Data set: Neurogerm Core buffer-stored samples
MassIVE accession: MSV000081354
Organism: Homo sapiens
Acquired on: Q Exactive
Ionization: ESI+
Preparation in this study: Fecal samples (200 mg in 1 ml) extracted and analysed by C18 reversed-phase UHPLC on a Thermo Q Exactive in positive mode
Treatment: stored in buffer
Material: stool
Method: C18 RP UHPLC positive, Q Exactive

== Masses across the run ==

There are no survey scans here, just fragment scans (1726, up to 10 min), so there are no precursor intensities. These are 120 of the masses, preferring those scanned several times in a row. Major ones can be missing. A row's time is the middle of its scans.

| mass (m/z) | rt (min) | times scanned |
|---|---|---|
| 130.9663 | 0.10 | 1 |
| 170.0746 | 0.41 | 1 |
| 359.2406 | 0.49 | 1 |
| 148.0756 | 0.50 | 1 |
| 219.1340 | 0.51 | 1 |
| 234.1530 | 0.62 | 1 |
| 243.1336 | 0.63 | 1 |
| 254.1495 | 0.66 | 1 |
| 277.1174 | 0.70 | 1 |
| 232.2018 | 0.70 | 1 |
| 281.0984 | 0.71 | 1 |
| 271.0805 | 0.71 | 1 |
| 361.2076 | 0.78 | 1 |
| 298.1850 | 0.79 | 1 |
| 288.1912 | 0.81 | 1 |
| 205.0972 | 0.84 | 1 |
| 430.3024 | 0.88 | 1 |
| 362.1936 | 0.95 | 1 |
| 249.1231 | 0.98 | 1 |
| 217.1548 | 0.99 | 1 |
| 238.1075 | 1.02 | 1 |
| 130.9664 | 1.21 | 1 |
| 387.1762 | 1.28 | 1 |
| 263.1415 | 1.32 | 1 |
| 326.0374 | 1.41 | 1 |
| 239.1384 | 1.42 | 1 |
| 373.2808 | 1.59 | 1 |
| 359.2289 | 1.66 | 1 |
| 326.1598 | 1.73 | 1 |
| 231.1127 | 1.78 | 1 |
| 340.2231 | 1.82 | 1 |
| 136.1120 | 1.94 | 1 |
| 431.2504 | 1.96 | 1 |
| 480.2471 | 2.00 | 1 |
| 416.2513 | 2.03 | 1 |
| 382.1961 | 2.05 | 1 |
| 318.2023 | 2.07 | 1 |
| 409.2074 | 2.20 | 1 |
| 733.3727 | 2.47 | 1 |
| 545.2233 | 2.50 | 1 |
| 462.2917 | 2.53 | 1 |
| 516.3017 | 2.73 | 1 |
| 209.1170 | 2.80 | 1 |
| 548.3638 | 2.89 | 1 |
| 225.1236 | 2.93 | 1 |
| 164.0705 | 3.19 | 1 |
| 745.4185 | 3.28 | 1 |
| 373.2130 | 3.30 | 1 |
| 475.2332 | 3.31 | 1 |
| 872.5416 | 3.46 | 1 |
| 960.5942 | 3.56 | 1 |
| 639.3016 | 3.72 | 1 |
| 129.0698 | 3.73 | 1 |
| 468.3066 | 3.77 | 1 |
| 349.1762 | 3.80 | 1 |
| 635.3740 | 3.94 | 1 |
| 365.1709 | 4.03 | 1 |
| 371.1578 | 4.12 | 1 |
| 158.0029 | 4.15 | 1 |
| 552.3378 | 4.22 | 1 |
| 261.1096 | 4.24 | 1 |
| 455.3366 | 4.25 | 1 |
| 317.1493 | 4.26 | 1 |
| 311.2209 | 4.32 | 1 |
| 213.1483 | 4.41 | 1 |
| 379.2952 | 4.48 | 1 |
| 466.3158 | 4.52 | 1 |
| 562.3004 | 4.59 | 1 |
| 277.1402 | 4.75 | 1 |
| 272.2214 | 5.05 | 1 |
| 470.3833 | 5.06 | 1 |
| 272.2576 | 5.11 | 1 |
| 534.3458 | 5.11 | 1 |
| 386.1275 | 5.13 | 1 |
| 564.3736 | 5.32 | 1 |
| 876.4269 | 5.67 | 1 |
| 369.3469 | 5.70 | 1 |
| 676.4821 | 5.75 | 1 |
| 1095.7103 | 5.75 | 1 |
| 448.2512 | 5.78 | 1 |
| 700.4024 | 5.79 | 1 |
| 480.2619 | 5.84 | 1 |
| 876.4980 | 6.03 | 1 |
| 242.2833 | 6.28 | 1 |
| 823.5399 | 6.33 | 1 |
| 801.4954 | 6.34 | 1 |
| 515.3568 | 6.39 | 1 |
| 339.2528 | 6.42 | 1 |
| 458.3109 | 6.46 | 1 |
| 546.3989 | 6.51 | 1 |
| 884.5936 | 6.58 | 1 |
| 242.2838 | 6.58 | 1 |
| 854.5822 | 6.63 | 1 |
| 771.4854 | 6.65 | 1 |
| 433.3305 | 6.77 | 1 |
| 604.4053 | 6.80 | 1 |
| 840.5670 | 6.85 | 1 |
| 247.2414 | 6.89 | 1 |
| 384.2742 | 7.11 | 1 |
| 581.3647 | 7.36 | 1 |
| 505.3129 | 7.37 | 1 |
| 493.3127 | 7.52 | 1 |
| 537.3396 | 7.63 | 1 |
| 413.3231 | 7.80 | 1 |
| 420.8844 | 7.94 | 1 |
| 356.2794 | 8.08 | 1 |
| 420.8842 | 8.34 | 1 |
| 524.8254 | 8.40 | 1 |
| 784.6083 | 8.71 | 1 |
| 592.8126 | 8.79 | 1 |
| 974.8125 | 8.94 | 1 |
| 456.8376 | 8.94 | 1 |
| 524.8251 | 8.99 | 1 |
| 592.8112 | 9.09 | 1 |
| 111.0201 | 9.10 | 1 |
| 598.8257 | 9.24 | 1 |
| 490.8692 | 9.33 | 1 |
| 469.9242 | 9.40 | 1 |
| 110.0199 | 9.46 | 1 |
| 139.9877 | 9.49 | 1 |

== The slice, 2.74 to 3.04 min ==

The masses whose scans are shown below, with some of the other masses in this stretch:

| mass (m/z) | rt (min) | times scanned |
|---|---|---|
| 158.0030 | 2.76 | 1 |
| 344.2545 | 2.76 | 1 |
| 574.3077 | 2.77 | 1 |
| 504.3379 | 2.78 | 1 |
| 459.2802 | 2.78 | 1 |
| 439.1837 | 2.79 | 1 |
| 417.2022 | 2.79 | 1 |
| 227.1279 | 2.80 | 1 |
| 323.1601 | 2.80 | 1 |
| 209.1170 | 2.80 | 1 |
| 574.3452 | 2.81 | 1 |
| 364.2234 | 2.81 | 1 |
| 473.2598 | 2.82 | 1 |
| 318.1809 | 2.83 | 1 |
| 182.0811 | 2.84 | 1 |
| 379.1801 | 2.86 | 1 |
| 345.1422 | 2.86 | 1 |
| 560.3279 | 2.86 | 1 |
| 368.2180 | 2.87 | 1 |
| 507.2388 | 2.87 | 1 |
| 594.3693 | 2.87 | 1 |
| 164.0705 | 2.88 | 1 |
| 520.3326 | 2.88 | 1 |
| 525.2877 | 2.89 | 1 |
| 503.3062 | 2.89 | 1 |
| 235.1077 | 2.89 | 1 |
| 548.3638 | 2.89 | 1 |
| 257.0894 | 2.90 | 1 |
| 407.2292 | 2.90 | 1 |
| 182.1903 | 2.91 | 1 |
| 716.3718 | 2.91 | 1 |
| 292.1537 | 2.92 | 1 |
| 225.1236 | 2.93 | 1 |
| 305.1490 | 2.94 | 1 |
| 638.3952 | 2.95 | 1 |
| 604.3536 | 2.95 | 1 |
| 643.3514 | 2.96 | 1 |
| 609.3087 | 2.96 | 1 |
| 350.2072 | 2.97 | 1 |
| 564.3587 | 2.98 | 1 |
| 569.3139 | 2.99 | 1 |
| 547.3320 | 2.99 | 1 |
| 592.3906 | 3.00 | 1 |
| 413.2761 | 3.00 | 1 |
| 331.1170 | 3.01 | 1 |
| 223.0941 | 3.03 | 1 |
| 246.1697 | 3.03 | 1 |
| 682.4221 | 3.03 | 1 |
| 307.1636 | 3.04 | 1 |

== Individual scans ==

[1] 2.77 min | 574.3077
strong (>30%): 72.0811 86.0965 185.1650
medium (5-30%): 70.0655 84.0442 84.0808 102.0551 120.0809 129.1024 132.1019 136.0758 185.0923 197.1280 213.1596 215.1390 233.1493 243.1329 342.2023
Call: By mass alone: 136.0758 C8H10NO+, 132.1019 C6H14NO2+, 129.1024 C6H13N2O+, 120.0809 C8H10N+, 102.0551 C4H8NO2+, 86.0965 C5H12N+, 84.0808 C5H10N+, 84.0442 C4H6NO+, 72.0811 C4H10N+, 70.0655 C4H8N+. Possible markers: 86.0965 (leucine or isoleucine immonium), 84.0808 (lysine or pipecolate immonium), 70.0655 (proline immonium). Ranked ion formulas (unconfirmed): C25H44N5O10+ 0.41. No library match.

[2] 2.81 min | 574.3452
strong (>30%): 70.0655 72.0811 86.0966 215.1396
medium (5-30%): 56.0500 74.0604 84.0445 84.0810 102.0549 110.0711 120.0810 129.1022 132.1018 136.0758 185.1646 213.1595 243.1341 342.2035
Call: Likely formula C26H47N5O9 ([M+H]+, ion C26H48N5O9+). Confidence 0.97.
Peak formulas, by exact mass: 56.0500 C3H6N+ | 70.0655 C4H8N+ | 72.0811 C4H10N+ | 74.0604 C3H8NO+ | 84.0445 C4H6NO+ | 84.0810 C5H10N+ | 86.0966 C5H12N+ | 102.0549 C4H8NO2+ | 110.0711 C5H8N3+ | 120.0810 C8H10N+ | 129.1022 C6H13N2O+ | 132.1018 C6H14NO2+ | 136.0758 C8H10NO+ | 185.1646 C10H21N2O+ | 213.1595 C11H21N2O2+ | 215.1396 C10H19N2O3+ | 243.1341 C11H19N2O4+

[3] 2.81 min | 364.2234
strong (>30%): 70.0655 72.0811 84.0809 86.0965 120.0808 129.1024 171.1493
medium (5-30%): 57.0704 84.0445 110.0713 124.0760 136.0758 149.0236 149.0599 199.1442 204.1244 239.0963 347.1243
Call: Likely formula C19H29N3O4 ([M+H]+, ion C19H30N3O4+). Confidence 0.95.
Ranked candidates for C19H29N3O4 [M+H]+: Val-Val-Phe, CC(C)C(N)C(=O)NC(C(=O)NC(Cc1ccccc1)C(=O)O)C(C)C (18%) | other (82%)
Peak formulas, by exact mass: 57.0704 C4H9+ | 70.0655 C4H8N+ | 72.0811 C4H10N+ | 84.0445 C4H6NO+ | 84.0809 C5H10N+ | 86.0965 C5H12N+ | 110.0713 C5H8N3+ | 120.0808 C8H10N+ | 124.0760 C7H10NO+ | 129.1024 C6H13N2O+ | 136.0758 C8H10NO+ | 149.0236 C8H5O3+ | 149.0599 C9H9O2+ | 171.1493 C9H19N2O+ | 199.1442 C10H19N2O2+

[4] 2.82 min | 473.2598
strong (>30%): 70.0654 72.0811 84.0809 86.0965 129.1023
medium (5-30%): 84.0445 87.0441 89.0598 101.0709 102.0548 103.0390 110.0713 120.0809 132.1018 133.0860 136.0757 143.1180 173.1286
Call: Ion formula probably C21H37N4O8+. Confidence 0.69.
Peak formulas, by exact mass: 70.0654 C4H8N+ | 72.0811 C4H10N+ | 84.0445 C4H6NO+ | 84.0809 C5H10N+ | 86.0965 C5H12N+ | 87.0441 C4H7O2+ | 89.0598 C4H9O2+ | 101.0709 C4H9N2O+ | 102.0548 C4H8NO2+ | 103.0390 C4H7O3+ | 110.0713 C5H8N3+ | 120.0809 C8H10N+ | 129.1023 C6H13N2O+ | 132.1018 C6H14NO2+ | 133.0860 C6H13O3+ | 136.0757 C8H10NO+ | 143.1180 C7H15N2O+ | 173.1286 C8H17N2O2+

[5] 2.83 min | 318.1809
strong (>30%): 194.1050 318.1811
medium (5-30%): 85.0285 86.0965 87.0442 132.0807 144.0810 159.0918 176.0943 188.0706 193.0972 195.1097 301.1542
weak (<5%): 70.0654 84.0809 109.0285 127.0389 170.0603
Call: Ion formula probably C17H24N3O3+. Confidence 0.82.
Peak formulas, by exact mass: 70.0654 C4H8N+ | 85.0285 C4H5O2+ | 86.0965 C5H12N+ | 87.0442 C4H7O2+ | 109.0285 C6H5O2+ | 127.0389 C6H7O3+ | 132.0807 C9H10N+ | 144.0810 C10H10N+ | 159.0918 C10H11N2+ | 170.0603 C11H8NO+ | 188.0706 C11H10NO2+ | 193.0972 C10H13N2O2+ | 194.1050 C10H14N2O2+• | 301.1542 C17H21N2O3+ | 318.1811 C17H24N3O3+ (precursor)

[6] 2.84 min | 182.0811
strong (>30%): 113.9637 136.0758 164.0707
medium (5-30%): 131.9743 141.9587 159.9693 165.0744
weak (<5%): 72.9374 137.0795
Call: Likely formula C9H11NO3 ([M+H]+, ion C9H12NO3+). Confidence 0.90.
Peak formulas, by exact mass: 136.0758 C8H10NO+ | 164.0707 C9H10NO2+

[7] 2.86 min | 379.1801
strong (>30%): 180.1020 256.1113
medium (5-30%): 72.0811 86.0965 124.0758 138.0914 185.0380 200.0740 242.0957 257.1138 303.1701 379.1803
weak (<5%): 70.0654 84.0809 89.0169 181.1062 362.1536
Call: Ranked ion formulas (unconfirmed): C18H27N4O3S+ 0.52. If right, neutral C18H26N4O3S, [M+H]+. If C18H27N4O3S+: assigned ions: 303.1701 C17H23N2O3+, 256.1113 C11H18N3O2S+, 242.0957 C10H16N3O2S+, 200.0740 C9H14NO2S+, 180.1020 C10H14NO2+, 138.0914 C8H12NO+, 124.0758 C7H10NO+, 86.0965 C5H12N+, 72.0811 C4H10N+. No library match.

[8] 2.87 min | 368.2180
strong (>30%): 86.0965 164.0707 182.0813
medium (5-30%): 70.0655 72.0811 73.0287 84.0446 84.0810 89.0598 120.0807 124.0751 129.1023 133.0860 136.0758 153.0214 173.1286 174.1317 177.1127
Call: Ranked ion formulas (unconfirmed): C18H30N3O5+ 0.63. If right, neutral C18H29N3O5, [M+H]+. If C18H30N3O5+: assigned ions: 182.0813 C9H12NO3+, 173.1286 C8H17N2O2+, 164.0707 C9H10NO2+, 136.0758 C8H10NO+, 129.1023 C6H13N2O+, 124.0751 C7H10NO+, 120.0807 C8H10N+, 86.0965 C5H12N+, 84.0810 C5H10N+, 84.0446 C4H6NO+, 73.0287 C3H5O2+, 72.0811 C4H10N+, 70.0655 C4H8N+. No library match.

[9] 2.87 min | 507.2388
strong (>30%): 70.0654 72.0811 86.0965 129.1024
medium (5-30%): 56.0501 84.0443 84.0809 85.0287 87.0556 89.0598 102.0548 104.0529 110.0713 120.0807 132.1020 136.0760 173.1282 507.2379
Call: By mass alone: 173.1282 C8H17N2O2+, 136.0760 C8H10NO+, 132.1020 C6H14NO2+, 129.1024 C6H13N2O+, 120.0807 C8H10N+, 110.0713 C5H8N3+, 102.0548 C4H8NO2+, 89.0598 C4H9O2+, 87.0556 C3H7N2O+, 86.0965 C5H12N+, 85.0287 C4H5O2+, 84.0809 C5H10N+, 84.0443 C4H6NO+, 72.0811 C4H10N+, 70.0654 C4H8N+, 56.0501 C3H6N+. Possible markers: 136.0760 (tyrosine immonium), 120.0807 (phenylalanine immonium), 86.0965 (leucine or isoleucine immonium). Ranked ion formulas (unconfirmed): C31H31N4O3+ 0.20. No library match.

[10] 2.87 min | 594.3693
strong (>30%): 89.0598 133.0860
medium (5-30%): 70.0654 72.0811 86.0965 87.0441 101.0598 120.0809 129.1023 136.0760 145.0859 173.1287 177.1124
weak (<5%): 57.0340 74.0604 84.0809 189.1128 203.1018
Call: Likely formula C25H52O14 ([M+NH4]+, ion C25H56NO14+). Confidence 0.94.
Ranked candidates for C25H52O14 [M+NH4]+: OCCOCCOCCOCCOCCOCCOCC(O)COCCOCCOCCOCCOCCO (in silico) (7%) | OCCOCCOCCOCCOCCOCCOCCOCCOCCOCCOCCOCC(O)CO (in silico) (5%) | COC(O)COCCOCCOCCOCCOCCOCCOCCOCCOCCOCCOCCO (4%) | OCCOCCOCCOCCOCCOCCOCCOCC(O)COCCOCCOCCOCCO (in silico) (3%) | other (81%)
Peak formulas, by exact mass: 87.0441 C4H7O2+ | 89.0598 C4H9O2+ | 101.0598 C5H9O2+ | 133.0860 C6H13O3+ | 145.0859 C7H13O3+ | 177.1124 C8H17O4+

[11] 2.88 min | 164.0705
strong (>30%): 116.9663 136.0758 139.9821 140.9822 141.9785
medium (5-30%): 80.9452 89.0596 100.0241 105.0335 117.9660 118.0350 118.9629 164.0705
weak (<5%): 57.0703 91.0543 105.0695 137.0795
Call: The ion is C9H10NO2+. Another ion of the same compound would help confirm this. Some main peaks are unassigned, so the spectrum may be mixed.

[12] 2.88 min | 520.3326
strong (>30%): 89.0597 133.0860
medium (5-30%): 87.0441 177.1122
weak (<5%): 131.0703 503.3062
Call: [M+NH4]+, C22H46O12, OCCOCCOCCOCCOCCOCCOCCOCCOCCOCCOCCO, undecaethylene glycol [level 2] No standard was run, so an isomer is possible.
Peak formulas, by exact mass: 87.0441 C4H7O2+ | 89.0597 C4H9O2+ | 131.0703 C6H11O3+ | 133.0860 C6H13O3+ | 177.1122 C8H17O4+ | 503.3062 C22H47O12+

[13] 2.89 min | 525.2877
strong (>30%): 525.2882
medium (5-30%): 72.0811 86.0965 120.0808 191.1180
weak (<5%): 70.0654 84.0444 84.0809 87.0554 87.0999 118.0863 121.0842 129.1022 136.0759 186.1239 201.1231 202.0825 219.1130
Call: Appears at about the same time as scan 12, and the two masses fit one molecule, C22H46O12, as [M+NH4]+ there and [M+Na]+ here. Without that clue: By mass alone: 136.0759 C8H10NO+, 129.1022 C6H13N2O+, 120.0808 C8H10N+, 118.0863 C5H12NO2+, 87.0554 C3H7N2O+, 86.0965 C5H12N+, 84.0809 C5H10N+, 84.0444 C4H6NO+, 72.0811 C4H10N+, 70.0654 C4H8N+. Possible markers: 120.0808 (phenylalanine immonium), 86.0965 (leucine or isoleucine immonium), 84.0809 (lysine or pipecolate immonium). No formula scored well. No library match.

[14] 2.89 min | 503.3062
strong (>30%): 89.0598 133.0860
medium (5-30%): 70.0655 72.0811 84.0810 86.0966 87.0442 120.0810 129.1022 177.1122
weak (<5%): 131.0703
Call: Appears at about the same time as scan 12, and the two masses fit one molecule, C22H46O12, as [M+NH4]+ there and [M+H]+ here. Without that clue: By mass alone: 133.0860 C6H13O3+, 129.1022 C6H13N2O+, 120.0810 C8H10N+, 89.0598 C4H9O2+, 87.0442 C4H7O2+, 86.0966 C5H12N+, 84.0810 C5H10N+, 72.0811 C4H10N+, 70.0655 C4H8N+. Possible markers: 133.0860 (polyethylene glycol unit), 89.0598 (polyethylene glycol unit), 86.0966 (leucine or isoleucine immonium). No formula scored well. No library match.

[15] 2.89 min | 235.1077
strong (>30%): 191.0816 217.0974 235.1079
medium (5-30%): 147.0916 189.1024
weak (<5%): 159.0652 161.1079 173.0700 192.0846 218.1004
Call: [M+H]+ of C12H14N2O3; best candidate, uncertain: 4-(2-hydroxyethyl)-6,7-dimethyl-1H-quinoxaline-2,3-dione, Cc1cc2[nH]c(=O)c(=O)n(CCO)c2cc1C. Confidence 0.56.
Ranked candidates for C12H14N2O3 [M+H]+: 4-(2-hydroxyethyl)-6,7-dimethyl-1H-quinoxaline-2,3-dione, Cc1cc2[nH]c(=O)c(=O)n(CCO)c2cc1C (56%) | other (44%)
Peak formulas, by exact mass: 147.0916 C9H11N2+ | 161.1079 C10H13N2+ | 173.0700 C10H9N2O+ | 189.1024 C11H13N2O+ | 191.0816 C10H11N2O2+ | 217.0974 C12H13N2O2+ | 235.1079 C12H15N2O3+ (precursor)

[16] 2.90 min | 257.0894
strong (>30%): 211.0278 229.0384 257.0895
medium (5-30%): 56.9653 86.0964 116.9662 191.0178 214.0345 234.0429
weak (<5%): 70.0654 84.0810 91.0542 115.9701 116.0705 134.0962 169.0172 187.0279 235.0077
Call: Elutes with scan 15, and together they fit one molecule, C12H14N2O3, as [M+H]+ there and [M+Na]+ here. The ion is then C12H14N2NaO3+.

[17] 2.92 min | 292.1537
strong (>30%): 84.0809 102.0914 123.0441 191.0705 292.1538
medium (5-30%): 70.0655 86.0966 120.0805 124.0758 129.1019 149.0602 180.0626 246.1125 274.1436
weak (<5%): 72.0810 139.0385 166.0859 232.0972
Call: The ion is C16H22NO4+. Confidence 0.99.
Peak formulas, by exact mass: 70.0655 C4H8N+ | 84.0809 C5H10N+ | 86.0966 C5H12N+ | 102.0914 C5H12NO+ | 120.0805 C8H10N+ | 123.0441 C7H7O2+ | 124.0758 C7H10NO+ | 149.0602 C9H9O2+ | 166.0859 C9H12NO2+ | 191.0705 C11H11O3+ | 246.1125 C14H16NO3+ | 274.1436 C16H20NO3+ | 292.1538 C16H22NO4+ (precursor)

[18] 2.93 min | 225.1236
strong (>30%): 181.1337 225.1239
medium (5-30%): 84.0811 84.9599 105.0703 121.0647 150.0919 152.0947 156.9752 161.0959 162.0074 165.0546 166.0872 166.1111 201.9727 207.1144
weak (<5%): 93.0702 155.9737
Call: Ion formula probably C11H17N2O3+. Confidence 0.53.
Peak formulas, by exact mass: 84.0811 C5H10N+ | 93.0702 C7H9+ | 105.0703 C8H9+ | 121.0647 C8H9O+ | 150.0919 C9H12NO+ | 152.0947 C8H12N2O+• | 165.0546 C9H9O3+ | 166.0872 C9H12NO2+ | 181.1337 C10H17N2O+ | 225.1239 C11H17N2O3+ (precursor)

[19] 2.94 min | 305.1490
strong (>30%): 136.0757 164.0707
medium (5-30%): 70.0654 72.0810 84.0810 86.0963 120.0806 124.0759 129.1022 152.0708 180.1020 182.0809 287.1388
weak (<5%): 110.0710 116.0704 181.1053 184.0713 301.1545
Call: Ion formula probably C16H21N2O4+. Confidence 0.53.
Peak formulas, by exact mass: 70.0654 C4H8N+ | 72.0810 C4H10N+ | 84.0810 C5H10N+ | 86.0963 C5H12N+ | 120.0806 C8H10N+ | 124.0759 C7H10NO+ | 129.1022 C6H13N2O+ | 136.0757 C8H10NO+ | 152.0708 C8H10NO2+ | 164.0707 C9H10NO2+ | 180.1020 C10H14NO2+ | 182.0809 C9H12NO3+ | 287.1388 C16H19N2O3+

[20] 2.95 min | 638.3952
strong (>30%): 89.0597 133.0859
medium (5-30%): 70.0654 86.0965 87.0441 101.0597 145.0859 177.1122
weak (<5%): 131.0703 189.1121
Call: The ion is C27H60NO15+. Confidence 0.98.
Peak formulas, by exact mass: 87.0441 C4H7O2+ | 89.0597 C4H9O2+ | 101.0597 C5H9O2+ | 133.0859 C6H13O3+ | 145.0859 C7H13O3+ | 177.1122 C8H17O4+

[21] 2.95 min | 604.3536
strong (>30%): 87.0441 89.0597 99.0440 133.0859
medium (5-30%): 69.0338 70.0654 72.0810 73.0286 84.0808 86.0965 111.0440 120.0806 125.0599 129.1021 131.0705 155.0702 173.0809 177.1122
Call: The ion is C26H54NO14+. Confidence 0.97.
Peak formulas, by exact mass: 69.0338 C4H5O+ | 73.0286 C3H5O2+ | 87.0441 C4H7O2+ | 89.0597 C4H9O2+ | 99.0440 C5H7O2+ | 111.0440 C6H7O2+ | 125.0599 C7H9O2+ | 131.0705 C6H11O3+ | 133.0859 C6H13O3+ | 155.0702 C8H11O3+ | 173.0809 C8H13O4+ | 177.1122 C8H17O4+

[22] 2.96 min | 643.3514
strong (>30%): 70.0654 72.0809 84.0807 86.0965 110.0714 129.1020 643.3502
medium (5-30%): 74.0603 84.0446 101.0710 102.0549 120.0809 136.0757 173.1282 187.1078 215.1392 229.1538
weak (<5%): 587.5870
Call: By mass alone: 173.1282 C8H17N2O2+, 136.0757 C8H10NO+, 129.1020 C6H13N2O+, 120.0809 C8H10N+, 110.0714 C5H8N3+, 102.0549 C4H8NO2+, 101.0710 C4H9N2O+, 86.0965 C5H12N+, 84.0807 C5H10N+, 84.0446 C4H6NO+, 74.0603 C3H8NO+, 72.0809 C4H10N+, 70.0654 C4H8N+. Possible markers: 136.0757 (tyrosine immonium), 120.0809 (phenylalanine immonium), 110.0714 (histidine immonium). Ranked ion formulas (unconfirmed): C34H51N4O6S+ 0.10. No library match.

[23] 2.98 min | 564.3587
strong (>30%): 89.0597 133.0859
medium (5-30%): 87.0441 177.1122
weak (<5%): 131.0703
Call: [M+NH4]+ of dodecaethylene glycol (C24H50O13); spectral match. OCCOCCOCCOCCOCCOCCOCCOCCOCCOCCOCCOCCO.
Peak formulas, by exact mass: 87.0441 C4H7O2+ | 89.0597 C4H9O2+ | 131.0703 C6H11O3+ | 133.0859 C6H13O3+ | 177.1122 C8H17O4+

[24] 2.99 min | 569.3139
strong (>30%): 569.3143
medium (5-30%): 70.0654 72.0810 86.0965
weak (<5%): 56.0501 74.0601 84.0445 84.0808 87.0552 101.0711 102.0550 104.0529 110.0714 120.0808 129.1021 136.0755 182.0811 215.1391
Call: Comes out with scan 23, and the two masses fit one molecule, C24H50O13, as [M+NH4]+ there and [M+Na]+ here. Without that clue: By mass alone: 136.0755 C8H10NO+, 129.1021 C6H13N2O+, 120.0808 C8H10N+, 110.0714 C5H8N3+, 102.0550 C4H8NO2+, 101.0711 C4H9N2O+, 87.0552 C3H7N2O+, 86.0965 C5H12N+, 84.0808 C5H10N+, 84.0445 C4H6NO+, 74.0601 C3H8NO+, 72.0810 C4H10N+, 70.0654 C4H8N+. Possible markers: 136.0755 (tyrosine immonium), 120.0808 (phenylalanine immonium), 86.0965 (leucine or isoleucine immonium). No formula scored well. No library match.

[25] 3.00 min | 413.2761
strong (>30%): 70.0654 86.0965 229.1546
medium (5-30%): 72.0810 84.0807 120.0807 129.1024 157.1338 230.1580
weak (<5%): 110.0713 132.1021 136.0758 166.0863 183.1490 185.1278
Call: Likely formula C20H36N4O5 ([M+H]+, ion C20H37N4O5+). Confidence 1.00. Class: Polypeptides.
Peak formulas, by exact mass: 70.0654 C4H8N+ | 72.0810 C4H10N+ | 84.0807 C5H10N+ | 86.0965 C5H12N+ | 120.0807 C8H10N+ | 129.1024 C6H13N2O+ | 136.0758 C8H10NO+ | 157.1338 C8H17N2O+ | 183.1490 C10H19N2O+ | 229.1546 C11H21N2O3+

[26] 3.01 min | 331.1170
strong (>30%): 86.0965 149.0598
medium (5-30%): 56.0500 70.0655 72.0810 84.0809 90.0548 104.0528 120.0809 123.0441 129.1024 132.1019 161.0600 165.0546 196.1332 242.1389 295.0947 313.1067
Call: Losses from the precursor: H2O to 313.1067. By mass alone: 132.1019 C6H14NO2+, 129.1024 C6H13N2O+, 123.0441 C7H7O2+, 120.0809 C8H10N+, 90.0548 C3H8NO2+, 86.0965 C5H12N+, 84.0809 C5H10N+, 72.0810 C4H10N+, 70.0655 C4H8N+, 56.0500 C3H6N+. Possible markers: 86.0965 (leucine or isoleucine immonium), 84.0809 (lysine or pipecolate immonium). No formula scored well. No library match.

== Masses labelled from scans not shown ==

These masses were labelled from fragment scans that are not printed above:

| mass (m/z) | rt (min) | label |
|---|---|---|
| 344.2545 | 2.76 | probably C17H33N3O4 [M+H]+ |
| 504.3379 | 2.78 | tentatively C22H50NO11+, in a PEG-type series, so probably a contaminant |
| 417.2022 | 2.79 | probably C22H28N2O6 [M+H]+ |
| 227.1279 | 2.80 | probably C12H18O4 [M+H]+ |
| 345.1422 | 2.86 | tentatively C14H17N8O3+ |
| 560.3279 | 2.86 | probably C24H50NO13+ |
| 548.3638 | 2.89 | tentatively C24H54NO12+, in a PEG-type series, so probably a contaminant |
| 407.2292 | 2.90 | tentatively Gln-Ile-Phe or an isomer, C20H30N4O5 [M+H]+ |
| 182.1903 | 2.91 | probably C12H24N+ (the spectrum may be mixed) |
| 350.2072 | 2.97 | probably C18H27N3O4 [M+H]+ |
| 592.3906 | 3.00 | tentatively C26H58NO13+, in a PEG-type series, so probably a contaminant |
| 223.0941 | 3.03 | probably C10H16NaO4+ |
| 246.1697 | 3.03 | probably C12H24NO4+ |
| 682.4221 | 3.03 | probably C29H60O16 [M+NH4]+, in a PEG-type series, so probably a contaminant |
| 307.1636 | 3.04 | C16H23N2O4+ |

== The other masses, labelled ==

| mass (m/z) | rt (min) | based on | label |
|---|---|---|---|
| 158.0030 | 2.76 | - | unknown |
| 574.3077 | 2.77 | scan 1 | unknown |
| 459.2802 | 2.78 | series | likely a PEG-type polymer or detergent, in a series with steps of C2H4O |
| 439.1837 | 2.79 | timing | probably [M+Na]+ of the molecule that gives 417.2022 (C22H28N2O6) |
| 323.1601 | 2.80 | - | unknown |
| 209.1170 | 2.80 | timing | probably [M+H-H2O]+ of the molecule that gives 227.1279 (C12H18O4) |
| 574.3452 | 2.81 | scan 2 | probably C26H47N5O9 [M+H]+ |
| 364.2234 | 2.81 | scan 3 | probably C19H29N3O4 [M+H]+ |
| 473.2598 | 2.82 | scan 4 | tentatively C21H37N4O8+ |
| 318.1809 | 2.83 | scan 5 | tentatively C17H24N3O3+ |
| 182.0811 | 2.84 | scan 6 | probably C9H11NO3 [M+H]+ |
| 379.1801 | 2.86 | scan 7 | unknown |
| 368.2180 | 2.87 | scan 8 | unknown |
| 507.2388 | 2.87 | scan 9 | unknown |
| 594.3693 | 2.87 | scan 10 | probably C25H52O14 [M+NH4]+, in a PEG-type series, so probably a contaminant |
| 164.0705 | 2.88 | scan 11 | probably C9H10NO2+ (the spectrum may be mixed) |
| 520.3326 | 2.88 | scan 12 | putatively undecaethylene glycol, C22H46O12 [M+NH4]+, usually a lab contaminant |
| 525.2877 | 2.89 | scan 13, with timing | probably [M+Na]+ of the molecule that gives 520.3326 (putatively undecaethylene glycol), usually a lab contaminant |
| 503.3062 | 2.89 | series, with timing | probably [M+H]+ of the molecule that gives 520.3326 (putatively undecaethylene glycol), usually a lab contaminant |
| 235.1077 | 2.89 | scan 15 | tentatively 4-(2-hydroxyethyl)-6,7-dimethyl-1H-quinoxaline-2,3-dione, C12H14N2O3 [M+H]+ |
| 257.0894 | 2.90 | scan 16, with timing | probably [M+Na]+ of the molecule that gives 235.1077 (C12H14N2O3) |
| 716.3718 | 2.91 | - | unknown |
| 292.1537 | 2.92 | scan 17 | C16H22NO4+ |
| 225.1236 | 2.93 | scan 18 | tentatively C11H17N2O3+ |
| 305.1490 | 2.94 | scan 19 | tentatively C16H21N2O4+ |
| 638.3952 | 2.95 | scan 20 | C27H60NO15+, in a PEG-type series, so probably a contaminant |
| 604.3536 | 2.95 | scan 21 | C26H54NO14+ |
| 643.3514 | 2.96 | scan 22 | unknown |
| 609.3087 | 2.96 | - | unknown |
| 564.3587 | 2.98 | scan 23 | putatively dodecaethylene glycol, C24H50O13 [M+NH4]+, usually a lab contaminant |
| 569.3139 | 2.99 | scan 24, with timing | probably [M+Na]+ of the molecule that gives 564.3587 (putatively dodecaethylene glycol), usually a lab contaminant |
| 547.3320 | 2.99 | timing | probably [M+H]+ of the molecule that gives 564.3587 (putatively dodecaethylene glycol), usually a lab contaminant |
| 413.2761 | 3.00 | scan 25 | probably C20H36N4O5 [M+H]+ |
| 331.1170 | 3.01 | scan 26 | unknown |

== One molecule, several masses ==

- At 2.79 min, 2 masses probably come from one molecule, C22H28N2O6: 417.2022 [M+H]+ and 439.1837 [M+Na]+.
- At 2.80 min, 2 masses probably come from one molecule, C12H18O4: 227.1279 [M+H]+ and 209.1170 [M+H-H2O]+.
- At 2.88 min, 3 masses probably come from one molecule, putatively undecaethylene glycol (C22H46O12), usually a lab contaminant: 520.3326 [M+NH4]+, 503.3062 [M+H]+ and 525.2877 [M+Na]+.
- At 2.89 min, 2 masses probably come from one molecule, tentatively 4-(2-hydroxyethyl)-6,7-dimethyl-1H-quinoxaline-2,3-dione (C12H14N2O3): 235.1077 [M+H]+ and 257.0894 [M+Na]+.
- At 2.98 min, 3 masses probably come from one molecule, putatively dodecaethylene glycol (C24H50O13), usually a lab contaminant: 564.3587 [M+NH4]+, 547.3320 [M+H]+ and 569.3139 [M+Na]+.